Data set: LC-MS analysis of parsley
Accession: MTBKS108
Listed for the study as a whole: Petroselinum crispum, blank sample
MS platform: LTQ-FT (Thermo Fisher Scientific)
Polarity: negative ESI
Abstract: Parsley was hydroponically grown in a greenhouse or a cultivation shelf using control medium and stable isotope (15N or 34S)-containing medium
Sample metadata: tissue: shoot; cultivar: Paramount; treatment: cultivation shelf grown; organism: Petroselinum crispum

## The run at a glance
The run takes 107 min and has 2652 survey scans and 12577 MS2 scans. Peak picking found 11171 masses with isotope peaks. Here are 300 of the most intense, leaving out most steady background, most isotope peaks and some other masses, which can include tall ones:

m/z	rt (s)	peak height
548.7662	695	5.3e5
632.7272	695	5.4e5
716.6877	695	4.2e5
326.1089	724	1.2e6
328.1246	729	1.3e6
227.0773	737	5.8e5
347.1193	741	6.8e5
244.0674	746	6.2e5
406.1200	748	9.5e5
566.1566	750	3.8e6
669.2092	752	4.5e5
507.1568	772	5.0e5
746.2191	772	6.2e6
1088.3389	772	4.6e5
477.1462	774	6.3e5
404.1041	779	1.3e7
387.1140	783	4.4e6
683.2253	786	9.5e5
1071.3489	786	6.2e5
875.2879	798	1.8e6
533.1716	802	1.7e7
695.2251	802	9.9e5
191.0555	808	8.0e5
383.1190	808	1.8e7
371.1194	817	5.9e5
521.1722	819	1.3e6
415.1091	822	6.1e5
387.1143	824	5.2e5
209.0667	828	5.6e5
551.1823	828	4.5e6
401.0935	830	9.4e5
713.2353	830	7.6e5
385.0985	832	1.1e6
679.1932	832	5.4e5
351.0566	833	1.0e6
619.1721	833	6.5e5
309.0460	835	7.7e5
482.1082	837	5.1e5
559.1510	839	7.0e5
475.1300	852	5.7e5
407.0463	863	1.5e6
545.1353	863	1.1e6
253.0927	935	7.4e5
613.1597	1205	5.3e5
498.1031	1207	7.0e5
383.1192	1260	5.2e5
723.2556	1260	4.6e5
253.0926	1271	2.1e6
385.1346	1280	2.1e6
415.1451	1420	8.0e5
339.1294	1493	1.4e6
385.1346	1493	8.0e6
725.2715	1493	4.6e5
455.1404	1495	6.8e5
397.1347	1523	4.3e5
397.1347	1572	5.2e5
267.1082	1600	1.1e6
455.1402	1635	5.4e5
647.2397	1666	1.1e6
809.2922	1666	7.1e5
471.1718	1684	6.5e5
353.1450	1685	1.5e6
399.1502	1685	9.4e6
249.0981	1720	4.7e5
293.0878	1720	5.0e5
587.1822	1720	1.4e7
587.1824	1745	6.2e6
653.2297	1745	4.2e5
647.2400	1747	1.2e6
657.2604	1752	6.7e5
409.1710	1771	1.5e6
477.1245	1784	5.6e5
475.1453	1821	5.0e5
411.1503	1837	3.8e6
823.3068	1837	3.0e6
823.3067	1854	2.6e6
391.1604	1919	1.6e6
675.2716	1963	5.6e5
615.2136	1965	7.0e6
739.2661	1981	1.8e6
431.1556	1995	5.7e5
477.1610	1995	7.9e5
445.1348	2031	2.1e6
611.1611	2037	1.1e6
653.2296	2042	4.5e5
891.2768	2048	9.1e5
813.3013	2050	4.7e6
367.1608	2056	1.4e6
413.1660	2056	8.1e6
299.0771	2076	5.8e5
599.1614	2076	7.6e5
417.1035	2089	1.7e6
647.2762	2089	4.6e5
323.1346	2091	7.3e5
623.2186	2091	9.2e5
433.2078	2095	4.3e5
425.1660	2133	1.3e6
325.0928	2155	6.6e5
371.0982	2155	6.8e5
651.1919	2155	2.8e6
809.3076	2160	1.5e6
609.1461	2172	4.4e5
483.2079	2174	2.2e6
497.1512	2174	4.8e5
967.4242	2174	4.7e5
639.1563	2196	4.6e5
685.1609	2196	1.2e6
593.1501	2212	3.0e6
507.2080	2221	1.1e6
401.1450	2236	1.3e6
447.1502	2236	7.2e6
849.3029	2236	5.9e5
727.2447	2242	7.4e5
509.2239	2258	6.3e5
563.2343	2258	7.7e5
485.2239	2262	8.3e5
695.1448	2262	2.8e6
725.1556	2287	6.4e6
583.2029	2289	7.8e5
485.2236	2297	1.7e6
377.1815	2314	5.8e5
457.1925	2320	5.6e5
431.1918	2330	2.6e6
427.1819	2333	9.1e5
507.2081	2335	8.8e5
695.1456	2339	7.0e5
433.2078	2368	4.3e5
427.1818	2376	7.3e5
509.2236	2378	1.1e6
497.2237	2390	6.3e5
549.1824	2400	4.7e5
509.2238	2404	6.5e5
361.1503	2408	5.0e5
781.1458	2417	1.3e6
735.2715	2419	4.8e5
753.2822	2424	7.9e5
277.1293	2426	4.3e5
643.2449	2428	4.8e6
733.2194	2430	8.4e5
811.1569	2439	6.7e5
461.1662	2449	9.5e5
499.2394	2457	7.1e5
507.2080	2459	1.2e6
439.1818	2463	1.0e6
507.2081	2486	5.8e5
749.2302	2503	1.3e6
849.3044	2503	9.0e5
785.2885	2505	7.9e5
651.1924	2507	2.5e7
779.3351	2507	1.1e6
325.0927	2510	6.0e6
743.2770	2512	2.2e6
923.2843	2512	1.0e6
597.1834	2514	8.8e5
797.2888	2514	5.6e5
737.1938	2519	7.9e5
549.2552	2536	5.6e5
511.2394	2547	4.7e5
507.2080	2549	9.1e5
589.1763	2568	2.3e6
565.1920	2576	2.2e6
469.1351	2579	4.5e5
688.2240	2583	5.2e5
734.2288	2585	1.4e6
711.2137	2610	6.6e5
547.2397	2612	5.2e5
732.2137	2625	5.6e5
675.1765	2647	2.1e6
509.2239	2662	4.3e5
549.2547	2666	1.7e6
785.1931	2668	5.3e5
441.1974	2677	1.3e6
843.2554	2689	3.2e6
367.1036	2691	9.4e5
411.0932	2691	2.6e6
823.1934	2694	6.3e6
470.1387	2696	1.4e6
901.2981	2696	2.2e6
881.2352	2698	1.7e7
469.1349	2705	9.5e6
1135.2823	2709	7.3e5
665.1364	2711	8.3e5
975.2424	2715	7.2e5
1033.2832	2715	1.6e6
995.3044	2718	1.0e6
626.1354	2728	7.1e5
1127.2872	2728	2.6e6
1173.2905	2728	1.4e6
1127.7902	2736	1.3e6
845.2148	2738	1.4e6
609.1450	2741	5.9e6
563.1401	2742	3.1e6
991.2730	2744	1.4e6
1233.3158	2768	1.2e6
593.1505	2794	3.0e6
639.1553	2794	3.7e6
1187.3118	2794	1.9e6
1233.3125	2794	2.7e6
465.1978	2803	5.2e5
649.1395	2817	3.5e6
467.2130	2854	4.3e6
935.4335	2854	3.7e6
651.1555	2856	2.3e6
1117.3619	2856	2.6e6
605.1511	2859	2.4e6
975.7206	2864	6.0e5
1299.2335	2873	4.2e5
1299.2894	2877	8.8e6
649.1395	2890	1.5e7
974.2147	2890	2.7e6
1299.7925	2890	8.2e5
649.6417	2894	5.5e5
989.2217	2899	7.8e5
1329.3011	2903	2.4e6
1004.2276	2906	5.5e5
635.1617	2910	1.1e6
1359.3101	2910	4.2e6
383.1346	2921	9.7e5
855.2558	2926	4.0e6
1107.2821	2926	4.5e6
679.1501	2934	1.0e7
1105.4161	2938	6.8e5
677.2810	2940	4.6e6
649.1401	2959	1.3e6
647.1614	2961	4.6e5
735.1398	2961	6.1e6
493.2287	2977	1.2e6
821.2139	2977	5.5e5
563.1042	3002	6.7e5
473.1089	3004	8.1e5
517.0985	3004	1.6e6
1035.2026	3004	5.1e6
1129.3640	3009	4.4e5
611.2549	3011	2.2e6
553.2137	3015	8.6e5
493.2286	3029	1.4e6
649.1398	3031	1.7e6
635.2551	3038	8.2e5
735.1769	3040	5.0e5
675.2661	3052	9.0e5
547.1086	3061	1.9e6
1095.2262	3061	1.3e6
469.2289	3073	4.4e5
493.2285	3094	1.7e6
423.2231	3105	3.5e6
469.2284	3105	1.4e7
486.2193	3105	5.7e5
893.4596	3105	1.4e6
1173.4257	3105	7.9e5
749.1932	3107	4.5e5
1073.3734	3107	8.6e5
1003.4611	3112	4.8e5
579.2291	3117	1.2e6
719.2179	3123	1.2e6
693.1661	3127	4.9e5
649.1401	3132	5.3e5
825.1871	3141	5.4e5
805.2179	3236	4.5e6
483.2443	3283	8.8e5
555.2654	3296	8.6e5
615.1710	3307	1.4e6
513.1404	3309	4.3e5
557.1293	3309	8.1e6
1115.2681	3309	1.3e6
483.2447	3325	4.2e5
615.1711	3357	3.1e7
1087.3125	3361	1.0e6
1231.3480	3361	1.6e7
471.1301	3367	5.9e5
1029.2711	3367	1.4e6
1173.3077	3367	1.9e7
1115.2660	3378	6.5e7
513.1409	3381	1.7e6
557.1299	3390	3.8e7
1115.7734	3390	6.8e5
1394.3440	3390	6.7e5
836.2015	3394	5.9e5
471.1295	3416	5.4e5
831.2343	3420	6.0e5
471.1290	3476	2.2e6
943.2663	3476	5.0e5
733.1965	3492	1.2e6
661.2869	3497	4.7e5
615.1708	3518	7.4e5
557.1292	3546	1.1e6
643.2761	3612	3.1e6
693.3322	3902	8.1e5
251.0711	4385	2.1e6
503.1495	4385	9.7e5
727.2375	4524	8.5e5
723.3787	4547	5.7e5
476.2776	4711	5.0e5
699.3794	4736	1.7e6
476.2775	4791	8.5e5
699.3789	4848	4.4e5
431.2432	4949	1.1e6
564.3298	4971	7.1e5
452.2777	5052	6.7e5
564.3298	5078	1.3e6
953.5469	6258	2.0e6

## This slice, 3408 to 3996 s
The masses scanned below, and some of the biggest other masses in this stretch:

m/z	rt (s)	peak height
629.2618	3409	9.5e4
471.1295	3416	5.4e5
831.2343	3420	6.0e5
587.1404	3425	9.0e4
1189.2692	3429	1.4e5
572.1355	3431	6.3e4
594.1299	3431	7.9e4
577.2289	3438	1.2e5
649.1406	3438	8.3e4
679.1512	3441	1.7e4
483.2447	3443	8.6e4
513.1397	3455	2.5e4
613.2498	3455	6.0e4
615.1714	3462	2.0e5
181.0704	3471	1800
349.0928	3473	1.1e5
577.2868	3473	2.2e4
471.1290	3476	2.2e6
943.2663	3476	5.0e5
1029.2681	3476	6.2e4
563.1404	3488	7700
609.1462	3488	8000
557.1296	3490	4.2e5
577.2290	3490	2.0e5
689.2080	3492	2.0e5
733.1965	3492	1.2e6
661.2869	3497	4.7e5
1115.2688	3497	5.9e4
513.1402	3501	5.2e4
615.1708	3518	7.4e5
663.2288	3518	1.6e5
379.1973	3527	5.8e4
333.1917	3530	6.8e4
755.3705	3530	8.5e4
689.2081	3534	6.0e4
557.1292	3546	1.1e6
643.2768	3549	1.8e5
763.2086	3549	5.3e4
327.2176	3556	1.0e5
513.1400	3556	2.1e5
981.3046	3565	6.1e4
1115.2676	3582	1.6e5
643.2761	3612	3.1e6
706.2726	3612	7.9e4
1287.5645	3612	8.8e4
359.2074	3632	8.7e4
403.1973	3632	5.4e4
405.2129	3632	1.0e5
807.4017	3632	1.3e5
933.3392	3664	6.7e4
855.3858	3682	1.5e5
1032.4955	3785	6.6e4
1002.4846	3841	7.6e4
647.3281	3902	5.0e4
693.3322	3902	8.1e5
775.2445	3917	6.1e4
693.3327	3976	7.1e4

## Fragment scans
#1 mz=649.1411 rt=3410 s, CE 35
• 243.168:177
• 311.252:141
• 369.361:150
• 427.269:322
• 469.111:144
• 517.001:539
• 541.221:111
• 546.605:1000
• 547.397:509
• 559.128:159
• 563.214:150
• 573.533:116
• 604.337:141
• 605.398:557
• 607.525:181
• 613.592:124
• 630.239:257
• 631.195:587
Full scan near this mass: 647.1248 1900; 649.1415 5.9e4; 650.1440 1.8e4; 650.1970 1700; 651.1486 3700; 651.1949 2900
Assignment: Best ion formula, uncertain: C29H29O17-. Some main peaks are unassigned, so the spectrum may be mixed.

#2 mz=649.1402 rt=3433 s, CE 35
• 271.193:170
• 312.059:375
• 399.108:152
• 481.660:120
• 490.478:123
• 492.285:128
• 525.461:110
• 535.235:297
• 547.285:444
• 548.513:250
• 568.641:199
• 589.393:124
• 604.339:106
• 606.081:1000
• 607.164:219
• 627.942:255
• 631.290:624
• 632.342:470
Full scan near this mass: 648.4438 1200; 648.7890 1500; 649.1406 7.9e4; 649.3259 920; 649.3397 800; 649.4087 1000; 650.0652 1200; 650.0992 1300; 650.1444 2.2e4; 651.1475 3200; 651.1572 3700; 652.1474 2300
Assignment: Best ion formula, uncertain: C29H29O17-. Some main peaks are unassigned, so the spectrum may be mixed.

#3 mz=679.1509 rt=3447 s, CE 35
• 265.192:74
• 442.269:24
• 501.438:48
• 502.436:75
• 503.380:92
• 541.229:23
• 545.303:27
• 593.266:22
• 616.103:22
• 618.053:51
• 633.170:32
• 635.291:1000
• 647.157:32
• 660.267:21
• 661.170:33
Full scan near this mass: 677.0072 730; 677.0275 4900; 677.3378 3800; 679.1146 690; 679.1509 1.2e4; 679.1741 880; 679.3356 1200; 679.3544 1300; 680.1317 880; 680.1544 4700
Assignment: Best ion formula, uncertain: C30H31O18-. Some main peaks are unassigned, so the spectrum may be mixed.

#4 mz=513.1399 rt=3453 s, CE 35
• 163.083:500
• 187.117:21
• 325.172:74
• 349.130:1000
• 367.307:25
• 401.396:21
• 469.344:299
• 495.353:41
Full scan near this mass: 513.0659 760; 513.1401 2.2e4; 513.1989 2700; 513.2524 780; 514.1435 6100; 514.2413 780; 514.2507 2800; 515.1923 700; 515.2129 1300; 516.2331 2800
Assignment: Ranked ion formulas (unconfirmed): C28H22FN4O3S-, score 0.29. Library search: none.

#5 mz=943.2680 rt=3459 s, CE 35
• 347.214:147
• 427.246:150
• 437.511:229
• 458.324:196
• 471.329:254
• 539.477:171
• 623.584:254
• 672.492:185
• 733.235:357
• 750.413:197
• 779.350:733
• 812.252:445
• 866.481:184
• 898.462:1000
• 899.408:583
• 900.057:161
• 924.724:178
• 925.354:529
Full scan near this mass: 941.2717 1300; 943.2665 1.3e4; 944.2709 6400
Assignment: Best ion formula, uncertain: C48H47O20-. This scan alone may not settle the call. Some main peaks are unassigned, so the spectrum may be mixed.

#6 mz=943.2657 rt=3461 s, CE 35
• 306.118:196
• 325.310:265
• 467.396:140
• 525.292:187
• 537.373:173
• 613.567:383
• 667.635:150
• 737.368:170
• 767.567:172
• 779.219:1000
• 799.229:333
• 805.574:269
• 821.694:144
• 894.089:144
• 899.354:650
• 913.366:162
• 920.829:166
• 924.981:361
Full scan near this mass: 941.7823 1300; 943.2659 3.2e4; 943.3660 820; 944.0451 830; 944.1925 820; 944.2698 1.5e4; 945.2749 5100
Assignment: Best ion formula, uncertain: C48H47O20-. Some main peaks are unassigned, so the spectrum may be mixed.

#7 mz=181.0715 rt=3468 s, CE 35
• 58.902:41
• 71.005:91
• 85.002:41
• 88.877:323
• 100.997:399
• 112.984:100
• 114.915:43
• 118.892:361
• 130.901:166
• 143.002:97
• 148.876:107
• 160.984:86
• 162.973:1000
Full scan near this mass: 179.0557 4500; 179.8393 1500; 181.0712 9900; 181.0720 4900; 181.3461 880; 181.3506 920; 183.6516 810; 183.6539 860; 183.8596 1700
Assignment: Best ion formula, uncertain: C6H13O6-. This scan alone may not settle the call. Some main peaks are unassigned, so the spectrum may be mixed.

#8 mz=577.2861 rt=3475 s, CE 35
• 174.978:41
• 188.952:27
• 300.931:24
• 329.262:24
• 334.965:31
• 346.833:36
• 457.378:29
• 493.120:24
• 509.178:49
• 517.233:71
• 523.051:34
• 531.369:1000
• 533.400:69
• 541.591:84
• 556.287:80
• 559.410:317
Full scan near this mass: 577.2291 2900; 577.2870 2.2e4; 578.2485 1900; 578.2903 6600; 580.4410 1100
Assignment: Best ion formula, uncertain: C27H45O13-. This scan alone may not settle the call. Some main peaks are unassigned, so the spectrum may be mixed.

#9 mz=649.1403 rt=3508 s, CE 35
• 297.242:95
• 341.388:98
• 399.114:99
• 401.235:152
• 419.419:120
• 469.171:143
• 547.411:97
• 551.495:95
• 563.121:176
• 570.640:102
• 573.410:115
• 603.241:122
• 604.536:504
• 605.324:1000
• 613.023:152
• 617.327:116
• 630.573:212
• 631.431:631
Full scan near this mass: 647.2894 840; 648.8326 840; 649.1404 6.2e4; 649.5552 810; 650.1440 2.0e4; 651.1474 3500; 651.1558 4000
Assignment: Best ion formula, uncertain: C29H29O17-. Some main peaks are unassigned, so the spectrum may be mixed.

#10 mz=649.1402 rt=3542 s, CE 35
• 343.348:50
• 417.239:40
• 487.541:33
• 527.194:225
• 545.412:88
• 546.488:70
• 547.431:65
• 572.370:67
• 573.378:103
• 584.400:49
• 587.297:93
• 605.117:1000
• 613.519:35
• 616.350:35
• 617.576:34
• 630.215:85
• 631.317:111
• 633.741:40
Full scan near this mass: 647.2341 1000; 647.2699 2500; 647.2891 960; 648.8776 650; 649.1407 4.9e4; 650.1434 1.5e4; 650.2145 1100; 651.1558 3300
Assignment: Ranked ion formulas (unconfirmed): C29H29O17-, score 0.39. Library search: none.

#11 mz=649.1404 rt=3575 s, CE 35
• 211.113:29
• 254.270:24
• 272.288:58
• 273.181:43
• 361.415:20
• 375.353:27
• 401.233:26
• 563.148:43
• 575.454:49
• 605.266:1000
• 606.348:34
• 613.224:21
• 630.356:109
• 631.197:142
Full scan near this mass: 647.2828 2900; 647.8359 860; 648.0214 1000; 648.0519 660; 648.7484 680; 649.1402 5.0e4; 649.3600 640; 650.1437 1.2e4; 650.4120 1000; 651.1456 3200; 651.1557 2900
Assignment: Best ion formula, uncertain: C29H29O17-. This scan alone may not settle the call. Some main peaks are unassigned, so the spectrum may be mixed.

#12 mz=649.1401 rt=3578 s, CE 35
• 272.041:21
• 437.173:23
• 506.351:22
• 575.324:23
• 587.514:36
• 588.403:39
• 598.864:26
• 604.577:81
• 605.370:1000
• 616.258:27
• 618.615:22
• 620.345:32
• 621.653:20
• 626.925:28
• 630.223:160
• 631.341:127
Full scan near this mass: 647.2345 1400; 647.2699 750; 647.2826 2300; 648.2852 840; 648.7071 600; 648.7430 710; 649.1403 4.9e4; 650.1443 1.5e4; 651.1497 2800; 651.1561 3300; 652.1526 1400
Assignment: Best ion formula, uncertain: C29H29O17-. This scan alone may not settle the call. Some main peaks are unassigned, so the spectrum may be mixed.

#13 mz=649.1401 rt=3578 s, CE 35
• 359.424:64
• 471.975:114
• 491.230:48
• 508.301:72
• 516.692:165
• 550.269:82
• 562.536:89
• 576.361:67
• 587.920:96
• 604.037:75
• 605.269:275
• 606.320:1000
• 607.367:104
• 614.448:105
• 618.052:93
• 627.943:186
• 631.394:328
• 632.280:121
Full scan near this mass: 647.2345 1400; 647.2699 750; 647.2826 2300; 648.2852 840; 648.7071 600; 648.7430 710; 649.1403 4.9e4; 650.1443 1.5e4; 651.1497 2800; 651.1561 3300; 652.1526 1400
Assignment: Best ion formula, uncertain: C29H29O17-. This scan alone may not settle the call. Some main peaks are unassigned, so the spectrum may be mixed.

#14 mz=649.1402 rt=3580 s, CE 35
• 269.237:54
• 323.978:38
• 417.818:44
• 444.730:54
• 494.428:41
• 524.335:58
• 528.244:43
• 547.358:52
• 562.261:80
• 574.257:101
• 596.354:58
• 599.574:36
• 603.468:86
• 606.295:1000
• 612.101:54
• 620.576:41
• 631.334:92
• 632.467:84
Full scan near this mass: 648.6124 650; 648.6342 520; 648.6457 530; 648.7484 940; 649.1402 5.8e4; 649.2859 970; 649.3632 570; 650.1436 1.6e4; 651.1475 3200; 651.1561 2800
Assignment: Best ion formula, uncertain: C29H29O17-. This scan alone may not settle the call. Some main peaks are unassigned, so the spectrum may be mixed.

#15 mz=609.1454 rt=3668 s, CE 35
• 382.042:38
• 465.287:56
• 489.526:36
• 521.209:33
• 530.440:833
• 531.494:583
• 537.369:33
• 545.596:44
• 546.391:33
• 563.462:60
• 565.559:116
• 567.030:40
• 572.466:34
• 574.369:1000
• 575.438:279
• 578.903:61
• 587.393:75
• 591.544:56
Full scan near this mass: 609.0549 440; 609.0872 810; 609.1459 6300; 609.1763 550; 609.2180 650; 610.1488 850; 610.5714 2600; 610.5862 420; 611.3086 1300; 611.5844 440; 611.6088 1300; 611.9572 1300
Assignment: Best ion formula, uncertain: C27H29O16-. Some main peaks are unassigned, so the spectrum may be mixed.

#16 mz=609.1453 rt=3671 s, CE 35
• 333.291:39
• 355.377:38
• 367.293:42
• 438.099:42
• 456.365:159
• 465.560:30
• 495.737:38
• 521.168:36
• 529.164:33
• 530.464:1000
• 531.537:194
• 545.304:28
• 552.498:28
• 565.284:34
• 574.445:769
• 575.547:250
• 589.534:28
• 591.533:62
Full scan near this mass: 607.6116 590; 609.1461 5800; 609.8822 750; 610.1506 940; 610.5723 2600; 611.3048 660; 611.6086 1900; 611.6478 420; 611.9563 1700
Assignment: Best ion formula, uncertain: C27H29O16-. Some main peaks are unassigned, so the spectrum may be mixed.

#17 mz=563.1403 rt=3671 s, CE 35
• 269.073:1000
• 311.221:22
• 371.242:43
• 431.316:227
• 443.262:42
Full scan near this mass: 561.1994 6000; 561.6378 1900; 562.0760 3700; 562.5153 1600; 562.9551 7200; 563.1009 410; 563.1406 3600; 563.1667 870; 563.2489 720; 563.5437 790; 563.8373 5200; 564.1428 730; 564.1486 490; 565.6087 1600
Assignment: Best ion formula, uncertain: C26H27O14-. This scan alone may not settle the call. Some main peaks are unassigned, so the spectrum may be mixed. The spectrum may be mixed.

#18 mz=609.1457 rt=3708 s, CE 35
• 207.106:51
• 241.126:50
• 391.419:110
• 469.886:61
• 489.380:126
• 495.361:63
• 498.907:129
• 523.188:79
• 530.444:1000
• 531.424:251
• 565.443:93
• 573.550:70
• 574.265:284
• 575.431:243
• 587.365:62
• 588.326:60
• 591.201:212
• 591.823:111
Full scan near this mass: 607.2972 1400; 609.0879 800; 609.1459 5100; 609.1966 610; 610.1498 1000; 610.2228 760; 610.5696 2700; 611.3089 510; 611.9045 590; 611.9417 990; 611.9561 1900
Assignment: Best ion formula, uncertain: C27H29O16-. Some main peaks are unassigned, so the spectrum may be mixed.

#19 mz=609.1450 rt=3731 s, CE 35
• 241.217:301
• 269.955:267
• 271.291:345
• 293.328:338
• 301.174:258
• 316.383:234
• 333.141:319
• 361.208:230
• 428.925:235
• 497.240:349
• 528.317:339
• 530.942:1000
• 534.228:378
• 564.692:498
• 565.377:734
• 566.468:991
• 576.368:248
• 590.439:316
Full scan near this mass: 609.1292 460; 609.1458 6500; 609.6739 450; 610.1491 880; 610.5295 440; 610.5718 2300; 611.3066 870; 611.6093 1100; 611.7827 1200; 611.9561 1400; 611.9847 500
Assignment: Best ion formula, uncertain: C27H29O16-. Another ion of the same compound would help confirm this. Some main peaks are unassigned, so the spectrum may be mixed.

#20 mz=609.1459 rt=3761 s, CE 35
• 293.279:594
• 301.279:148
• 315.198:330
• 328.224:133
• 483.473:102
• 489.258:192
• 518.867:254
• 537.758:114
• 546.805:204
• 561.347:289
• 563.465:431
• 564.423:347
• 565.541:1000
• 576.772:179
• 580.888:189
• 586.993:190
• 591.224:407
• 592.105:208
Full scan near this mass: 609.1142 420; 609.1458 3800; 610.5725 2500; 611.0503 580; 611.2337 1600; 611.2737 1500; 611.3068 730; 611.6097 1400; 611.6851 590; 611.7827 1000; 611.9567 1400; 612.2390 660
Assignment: Best ion formula, uncertain: C27H29O16-. Some main peaks are unassigned, so the spectrum may be mixed.

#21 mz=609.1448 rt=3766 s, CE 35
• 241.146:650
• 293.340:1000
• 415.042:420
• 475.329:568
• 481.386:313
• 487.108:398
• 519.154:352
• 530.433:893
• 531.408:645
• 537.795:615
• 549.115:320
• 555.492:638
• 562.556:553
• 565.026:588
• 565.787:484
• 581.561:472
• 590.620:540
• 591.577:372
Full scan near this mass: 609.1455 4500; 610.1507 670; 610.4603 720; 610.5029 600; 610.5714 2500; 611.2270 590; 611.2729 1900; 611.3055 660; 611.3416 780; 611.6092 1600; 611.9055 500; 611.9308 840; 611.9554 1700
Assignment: Best ion formula, uncertain: C27H29O16-. This scan alone may not settle the call. Some main peaks are unassigned, so the spectrum may be mixed.

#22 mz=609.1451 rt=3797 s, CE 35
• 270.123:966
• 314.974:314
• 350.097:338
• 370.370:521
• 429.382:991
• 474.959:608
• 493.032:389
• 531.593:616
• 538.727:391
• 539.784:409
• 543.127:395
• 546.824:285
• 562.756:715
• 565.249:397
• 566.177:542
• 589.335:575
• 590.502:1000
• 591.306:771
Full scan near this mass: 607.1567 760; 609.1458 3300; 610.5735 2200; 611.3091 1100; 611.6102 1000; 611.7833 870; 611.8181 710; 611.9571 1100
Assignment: The ion is C27H29O16-. Another ion of the same compound would help confirm this. Some main peaks are unassigned, so the spectrum may be mixed.

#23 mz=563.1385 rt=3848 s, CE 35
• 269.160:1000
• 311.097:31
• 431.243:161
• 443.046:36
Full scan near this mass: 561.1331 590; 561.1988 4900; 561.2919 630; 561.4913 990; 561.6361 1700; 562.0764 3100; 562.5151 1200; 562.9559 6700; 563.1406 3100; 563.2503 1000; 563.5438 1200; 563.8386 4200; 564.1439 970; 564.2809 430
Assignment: The ion is C26H27O14-. The spectrum may be mixed.

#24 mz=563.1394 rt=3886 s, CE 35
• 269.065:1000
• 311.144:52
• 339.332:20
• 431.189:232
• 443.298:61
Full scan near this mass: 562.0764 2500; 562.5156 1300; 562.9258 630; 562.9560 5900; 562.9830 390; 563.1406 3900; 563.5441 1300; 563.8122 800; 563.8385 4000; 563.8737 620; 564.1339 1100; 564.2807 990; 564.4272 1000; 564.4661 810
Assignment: Best ion formula, uncertain: C26H27O14-. This scan alone may not settle the call. The spectrum may be mixed.
Fragment ions:
  269.065 C12H13O7-
  311.144 C23H19O-
Candidates for C26H28O14 [M-H]-, with the chance of each:
  Apiin, O=c1cc(-c2ccc(O)cc2)oc2cc(OC3OC(CO)C(O)C(O)C3OC3OCC(O)(CO)C3O)cc(O)c12 16%
  Schaftoside, O=c1cc(-c2ccc(O)cc2)oc2c(C3OCC(O)C(O)C3O)c(O)c(C3OC(CO)C(O)C(O)C3O)c(O)c12 4%
  not listed 80%

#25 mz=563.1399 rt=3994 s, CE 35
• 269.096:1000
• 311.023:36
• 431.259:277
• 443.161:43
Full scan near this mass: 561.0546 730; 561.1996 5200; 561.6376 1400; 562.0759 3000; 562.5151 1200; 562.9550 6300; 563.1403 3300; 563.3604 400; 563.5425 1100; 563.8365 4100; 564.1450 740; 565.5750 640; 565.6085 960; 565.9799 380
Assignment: The ion is C26H27O14-. This scan alone may not settle the call. The spectrum may be mixed.

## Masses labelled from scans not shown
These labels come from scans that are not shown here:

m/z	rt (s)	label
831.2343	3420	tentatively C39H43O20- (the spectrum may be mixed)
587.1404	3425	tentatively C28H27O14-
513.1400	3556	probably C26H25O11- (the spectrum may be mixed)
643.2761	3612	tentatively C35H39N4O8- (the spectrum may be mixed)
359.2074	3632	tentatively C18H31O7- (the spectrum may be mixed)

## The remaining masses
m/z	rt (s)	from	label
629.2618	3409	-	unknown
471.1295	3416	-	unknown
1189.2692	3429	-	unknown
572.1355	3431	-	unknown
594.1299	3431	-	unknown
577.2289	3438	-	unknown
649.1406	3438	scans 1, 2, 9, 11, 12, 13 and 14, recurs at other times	tentatively C29H29O17- (the spectrum may be mixed) (perhaps background, or a peak's tail)
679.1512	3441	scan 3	tentatively C30H31O18- (the spectrum may be mixed)
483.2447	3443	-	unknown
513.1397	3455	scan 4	unknown
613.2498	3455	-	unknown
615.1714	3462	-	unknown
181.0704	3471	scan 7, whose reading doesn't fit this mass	unknown
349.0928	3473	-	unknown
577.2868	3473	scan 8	tentatively C27H45O13- (the spectrum may be mixed)
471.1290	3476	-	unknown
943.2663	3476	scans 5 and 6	tentatively C48H47O20- (the spectrum may be mixed)
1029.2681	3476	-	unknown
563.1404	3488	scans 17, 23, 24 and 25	tentatively C26H27O14- (the spectrum may be mixed)
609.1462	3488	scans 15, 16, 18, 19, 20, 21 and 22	tentatively C27H29O16- (the spectrum may be mixed)
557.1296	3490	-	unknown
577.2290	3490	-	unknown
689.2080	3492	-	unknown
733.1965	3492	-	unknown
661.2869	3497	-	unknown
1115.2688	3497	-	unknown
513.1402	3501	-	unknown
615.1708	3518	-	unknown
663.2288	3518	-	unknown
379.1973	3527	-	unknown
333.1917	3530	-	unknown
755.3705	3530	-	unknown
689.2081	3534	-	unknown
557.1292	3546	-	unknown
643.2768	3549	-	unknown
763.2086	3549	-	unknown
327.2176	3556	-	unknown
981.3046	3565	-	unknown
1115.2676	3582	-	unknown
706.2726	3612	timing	probably [M+NO3]- of the molecule that gives 643.2761 (tentatively C35H40N4O8)
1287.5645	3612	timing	probably [2M-H]- of the molecule that gives 643.2761 (tentatively C35H40N4O8)
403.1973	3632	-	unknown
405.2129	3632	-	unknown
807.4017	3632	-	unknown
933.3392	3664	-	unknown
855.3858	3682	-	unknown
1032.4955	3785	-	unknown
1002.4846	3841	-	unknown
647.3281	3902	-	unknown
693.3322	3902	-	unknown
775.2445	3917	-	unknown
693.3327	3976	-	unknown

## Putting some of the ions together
- At 3612 s, 3 masses probably come from one molecule, C35H40N4O8: 643.2761 [M-H]-, 706.2726 [M+NO3]- and 1287.5645 [2M-H]-.